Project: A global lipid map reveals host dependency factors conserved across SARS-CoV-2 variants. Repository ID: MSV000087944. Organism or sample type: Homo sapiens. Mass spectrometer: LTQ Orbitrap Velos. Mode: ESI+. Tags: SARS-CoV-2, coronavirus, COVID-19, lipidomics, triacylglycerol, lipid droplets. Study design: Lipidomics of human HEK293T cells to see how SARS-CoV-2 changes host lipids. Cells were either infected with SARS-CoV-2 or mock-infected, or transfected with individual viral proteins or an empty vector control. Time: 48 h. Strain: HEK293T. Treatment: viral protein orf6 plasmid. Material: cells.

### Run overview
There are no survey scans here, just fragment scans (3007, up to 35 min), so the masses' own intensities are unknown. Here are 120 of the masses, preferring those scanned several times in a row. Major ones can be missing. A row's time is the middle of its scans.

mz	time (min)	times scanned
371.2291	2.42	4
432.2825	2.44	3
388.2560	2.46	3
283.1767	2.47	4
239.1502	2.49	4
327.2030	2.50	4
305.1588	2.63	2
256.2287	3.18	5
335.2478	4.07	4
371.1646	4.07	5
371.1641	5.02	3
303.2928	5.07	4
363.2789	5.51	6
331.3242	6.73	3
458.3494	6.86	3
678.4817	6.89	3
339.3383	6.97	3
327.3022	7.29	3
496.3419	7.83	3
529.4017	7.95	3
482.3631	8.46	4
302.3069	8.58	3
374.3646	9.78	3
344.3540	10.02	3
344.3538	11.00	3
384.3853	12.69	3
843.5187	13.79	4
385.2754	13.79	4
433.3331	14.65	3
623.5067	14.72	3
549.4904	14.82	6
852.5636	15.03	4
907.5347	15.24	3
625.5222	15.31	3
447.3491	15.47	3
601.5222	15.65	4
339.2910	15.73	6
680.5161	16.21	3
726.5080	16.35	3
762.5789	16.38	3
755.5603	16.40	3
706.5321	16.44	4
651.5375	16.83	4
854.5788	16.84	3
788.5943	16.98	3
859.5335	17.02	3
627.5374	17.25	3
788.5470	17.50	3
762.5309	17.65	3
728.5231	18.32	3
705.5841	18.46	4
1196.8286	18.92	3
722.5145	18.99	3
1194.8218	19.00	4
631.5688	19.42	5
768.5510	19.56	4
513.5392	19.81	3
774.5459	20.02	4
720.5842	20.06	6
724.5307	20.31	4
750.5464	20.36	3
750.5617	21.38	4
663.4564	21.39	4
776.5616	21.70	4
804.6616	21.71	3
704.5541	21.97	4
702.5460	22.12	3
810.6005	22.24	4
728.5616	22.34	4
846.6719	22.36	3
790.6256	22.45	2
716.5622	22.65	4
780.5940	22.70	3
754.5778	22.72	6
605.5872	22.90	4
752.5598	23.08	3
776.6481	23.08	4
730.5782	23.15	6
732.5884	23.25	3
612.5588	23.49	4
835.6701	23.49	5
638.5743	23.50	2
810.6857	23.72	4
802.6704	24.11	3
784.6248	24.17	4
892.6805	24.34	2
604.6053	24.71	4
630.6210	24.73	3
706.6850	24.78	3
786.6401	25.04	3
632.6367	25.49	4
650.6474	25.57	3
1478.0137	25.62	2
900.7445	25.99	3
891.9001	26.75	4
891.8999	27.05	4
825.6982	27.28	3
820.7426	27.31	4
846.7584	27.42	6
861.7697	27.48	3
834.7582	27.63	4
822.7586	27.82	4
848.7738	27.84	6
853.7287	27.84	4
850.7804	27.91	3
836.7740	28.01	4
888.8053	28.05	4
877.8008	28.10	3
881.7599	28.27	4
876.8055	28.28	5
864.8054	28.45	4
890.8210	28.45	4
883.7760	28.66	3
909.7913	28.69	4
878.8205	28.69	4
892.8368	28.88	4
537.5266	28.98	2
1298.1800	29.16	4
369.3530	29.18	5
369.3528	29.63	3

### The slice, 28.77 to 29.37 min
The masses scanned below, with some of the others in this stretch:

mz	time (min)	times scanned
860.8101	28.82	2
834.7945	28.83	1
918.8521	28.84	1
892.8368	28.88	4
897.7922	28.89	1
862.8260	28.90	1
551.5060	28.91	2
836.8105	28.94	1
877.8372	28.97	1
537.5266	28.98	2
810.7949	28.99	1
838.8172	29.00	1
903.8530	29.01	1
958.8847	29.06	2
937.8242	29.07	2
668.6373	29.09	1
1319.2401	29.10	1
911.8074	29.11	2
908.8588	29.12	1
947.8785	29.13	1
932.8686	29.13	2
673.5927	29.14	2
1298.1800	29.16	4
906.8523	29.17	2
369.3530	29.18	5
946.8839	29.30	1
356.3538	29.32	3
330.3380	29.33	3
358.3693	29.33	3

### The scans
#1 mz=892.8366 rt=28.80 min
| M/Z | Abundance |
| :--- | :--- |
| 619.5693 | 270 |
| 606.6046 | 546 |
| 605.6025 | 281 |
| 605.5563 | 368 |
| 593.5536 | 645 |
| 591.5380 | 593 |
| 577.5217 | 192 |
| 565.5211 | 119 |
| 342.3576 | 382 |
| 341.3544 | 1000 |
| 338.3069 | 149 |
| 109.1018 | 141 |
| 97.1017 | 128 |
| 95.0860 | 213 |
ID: triacylglycerol; TG 53:1; C56H106O6; [M+NH4]+. Only the total of carbons and double bonds is known.
Peak assignments:
  m/z 95.0860 C7H11+
  m/z 97.1017 C7H13+
  m/z 109.1018 C8H13+
  m/z 338.3069 C21H40NO2+
  m/z 565.5211 C36H69O4+
  m/z 577.5217 C37H69O4+
  m/z 591.5380 C38H71O4+
  m/z 593.5536 C38H73O4+
  m/z 619.5693 C40H75O4+

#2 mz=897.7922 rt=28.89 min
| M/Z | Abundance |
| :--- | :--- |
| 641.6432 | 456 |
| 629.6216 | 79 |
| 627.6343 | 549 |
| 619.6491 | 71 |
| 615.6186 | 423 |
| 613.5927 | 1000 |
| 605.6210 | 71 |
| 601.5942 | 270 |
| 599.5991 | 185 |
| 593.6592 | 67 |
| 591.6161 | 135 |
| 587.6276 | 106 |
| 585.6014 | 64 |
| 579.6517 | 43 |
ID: Comes out with scan 1, and together they fit one molecule, C56H106O6, as [M+NH4]+ there and [M+Na]+ here. So this ion is probably C56H106NaO6+.

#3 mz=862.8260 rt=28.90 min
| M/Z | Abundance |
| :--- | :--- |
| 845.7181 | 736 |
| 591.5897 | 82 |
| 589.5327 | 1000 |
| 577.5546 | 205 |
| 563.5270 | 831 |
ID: Ion formula C55H108NO5+; adduct and structure open. A better scan would help confirm this. Much of the strong signal is not assigned to this ion.

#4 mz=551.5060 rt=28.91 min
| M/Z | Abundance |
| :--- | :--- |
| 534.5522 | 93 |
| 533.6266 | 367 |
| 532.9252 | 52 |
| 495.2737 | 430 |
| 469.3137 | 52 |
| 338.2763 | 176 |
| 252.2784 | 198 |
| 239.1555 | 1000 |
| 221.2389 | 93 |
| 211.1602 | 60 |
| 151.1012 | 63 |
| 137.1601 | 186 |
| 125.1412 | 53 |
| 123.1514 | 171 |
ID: Ion formula C35H67O4+; adduct and structure open. A better scan would help confirm this.

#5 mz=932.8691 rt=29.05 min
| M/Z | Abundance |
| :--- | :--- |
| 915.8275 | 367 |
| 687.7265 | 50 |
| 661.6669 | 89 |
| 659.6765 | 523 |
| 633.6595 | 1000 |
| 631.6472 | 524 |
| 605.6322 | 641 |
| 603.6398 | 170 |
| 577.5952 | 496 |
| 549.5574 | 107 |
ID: Best ion formula, uncertain: C59H114NO6+.

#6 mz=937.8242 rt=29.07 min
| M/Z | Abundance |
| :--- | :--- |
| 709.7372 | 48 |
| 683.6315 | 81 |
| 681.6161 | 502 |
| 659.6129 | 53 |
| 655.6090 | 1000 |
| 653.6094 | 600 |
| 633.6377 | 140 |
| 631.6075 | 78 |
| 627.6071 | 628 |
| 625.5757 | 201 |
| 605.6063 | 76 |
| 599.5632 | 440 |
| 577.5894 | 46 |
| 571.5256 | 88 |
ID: Ion formula C59H110NaO6+; adduct and structure open. A better scan would help confirm this. (p = 0.91).
Peak assignments:
  m/z 599.5632 C37H75O5+
  m/z 605.6063 C44H77+
  m/z 627.6071 C41H80NaO2+
  m/z 633.6377 C46H81+
  m/z 653.6094 C41H81O5+
  m/z 659.6129 C45H80NaO+

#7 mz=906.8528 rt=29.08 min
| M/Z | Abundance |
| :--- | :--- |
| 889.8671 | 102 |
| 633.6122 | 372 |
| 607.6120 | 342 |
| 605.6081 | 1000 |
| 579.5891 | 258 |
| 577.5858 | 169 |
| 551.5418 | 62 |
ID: Ion formula C57H112NO6+; adduct and structure open. A better scan would help confirm this.

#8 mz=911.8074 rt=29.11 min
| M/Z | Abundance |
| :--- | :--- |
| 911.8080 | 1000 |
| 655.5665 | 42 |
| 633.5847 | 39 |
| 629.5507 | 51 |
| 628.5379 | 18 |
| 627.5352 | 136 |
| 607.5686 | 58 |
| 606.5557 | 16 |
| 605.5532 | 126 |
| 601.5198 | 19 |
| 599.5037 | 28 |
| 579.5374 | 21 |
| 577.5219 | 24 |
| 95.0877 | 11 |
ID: Likely formula C57H108O6 ([M+Na]+, ion C57H108NaO6+). (p = 0.87).
Peak assignments:
  m/z 577.5219 C37H69O4+
  m/z 579.5374 C37H71O4+
  m/z 599.5037 C37H68NaO4+
  m/z 601.5198 C37H70NaO4+
  m/z 605.5532 C39H73O4+
  m/z 607.5686 C39H75O4+
  m/z 627.5352 C39H72NaO4+
  m/z 629.5507 C39H74NaO4+
  m/z 633.5847 C41H77O4+
  m/z 655.5665 C41H76NaO4+
  m/z 911.8080 precursor

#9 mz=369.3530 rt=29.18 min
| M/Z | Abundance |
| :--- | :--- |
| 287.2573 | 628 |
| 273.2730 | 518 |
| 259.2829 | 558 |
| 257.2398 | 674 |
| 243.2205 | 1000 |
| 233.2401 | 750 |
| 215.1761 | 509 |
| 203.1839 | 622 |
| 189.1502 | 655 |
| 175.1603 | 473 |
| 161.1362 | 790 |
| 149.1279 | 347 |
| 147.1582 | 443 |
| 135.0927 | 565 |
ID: Ion formula C27H45+; adduct and structure open. A better scan would help confirm this. Much of the strong signal is not assigned to this ion.

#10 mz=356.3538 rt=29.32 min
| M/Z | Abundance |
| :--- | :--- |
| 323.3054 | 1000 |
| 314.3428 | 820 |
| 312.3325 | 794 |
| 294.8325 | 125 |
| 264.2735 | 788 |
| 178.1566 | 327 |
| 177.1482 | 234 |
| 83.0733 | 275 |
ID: Likely formula C22H45NO2 ([M+H]+, ion C22H46NO2+).

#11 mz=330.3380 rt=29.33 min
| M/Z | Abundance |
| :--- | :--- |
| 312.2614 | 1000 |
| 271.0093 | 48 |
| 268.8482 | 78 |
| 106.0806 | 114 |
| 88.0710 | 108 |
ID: Best ion formula, uncertain: C20H44NO2+. Much of the strong signal is not assigned to this ion.

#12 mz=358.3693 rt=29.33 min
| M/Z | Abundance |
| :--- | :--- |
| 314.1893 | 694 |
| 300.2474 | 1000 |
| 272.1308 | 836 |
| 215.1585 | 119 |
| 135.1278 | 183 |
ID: Ion formula C22H48NO2+; adduct and structure open. Much of the strong signal is not assigned to this ion.

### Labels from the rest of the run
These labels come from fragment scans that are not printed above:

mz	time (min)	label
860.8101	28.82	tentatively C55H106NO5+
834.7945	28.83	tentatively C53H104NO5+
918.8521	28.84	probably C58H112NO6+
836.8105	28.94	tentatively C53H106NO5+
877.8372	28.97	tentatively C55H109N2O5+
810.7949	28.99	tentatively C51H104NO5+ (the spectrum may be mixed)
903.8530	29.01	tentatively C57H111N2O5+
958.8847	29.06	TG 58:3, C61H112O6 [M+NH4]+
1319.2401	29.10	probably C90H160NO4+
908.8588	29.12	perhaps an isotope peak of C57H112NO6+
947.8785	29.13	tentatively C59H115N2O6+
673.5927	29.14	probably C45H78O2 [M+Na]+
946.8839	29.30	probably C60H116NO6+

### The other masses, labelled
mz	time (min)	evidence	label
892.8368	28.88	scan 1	TG 53:1, C56H106O6 [M+NH4]+
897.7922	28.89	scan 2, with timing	probably [M+Na]+ of the molecule that gives 892.8368 (TG 53:1)
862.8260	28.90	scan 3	probably C55H108NO5+ (the spectrum may be mixed)
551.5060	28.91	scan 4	probably C35H67O4+
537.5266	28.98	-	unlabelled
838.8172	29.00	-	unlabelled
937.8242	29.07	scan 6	probably C59H110NaO6+
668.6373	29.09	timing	probably [M+NH4]+ of the molecule that gives 673.5927 (C45H78O2)
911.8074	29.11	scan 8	probably C57H108O6 [M+Na]+
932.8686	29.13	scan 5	tentatively C59H114NO6+
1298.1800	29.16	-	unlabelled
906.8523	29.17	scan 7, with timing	probably [M+NH4]+ of the molecule that gives 911.8074 (C57H108O6)
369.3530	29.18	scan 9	probably C27H45+ (the spectrum may be mixed)
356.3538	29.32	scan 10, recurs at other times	probably C22H45NO2 [M+H]+ (perhaps background, or a peak's tail)
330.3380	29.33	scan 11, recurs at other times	tentatively C20H44NO2+ (the spectrum may be mixed) (perhaps background, or a peak's tail)
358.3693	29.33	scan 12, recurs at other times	probably C22H48NO2+ (the spectrum may be mixed) (perhaps background, or a peak's tail)

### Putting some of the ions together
- At 28.88 min, 2 masses probably come from one molecule, TG 53:1 (C56H106O6): 892.8368 [M+NH4]+ and 897.7922 [M+Na]+.
- At 29.11 min, 2 masses probably come from one molecule, C57H108O6: 911.8074 [M+Na]+ and 906.8523 [M+NH4]+.
- At 29.14 min, 2 masses probably come from one molecule, C45H78O2: 673.5927 [M+Na]+ and 668.6373 [M+NH4]+.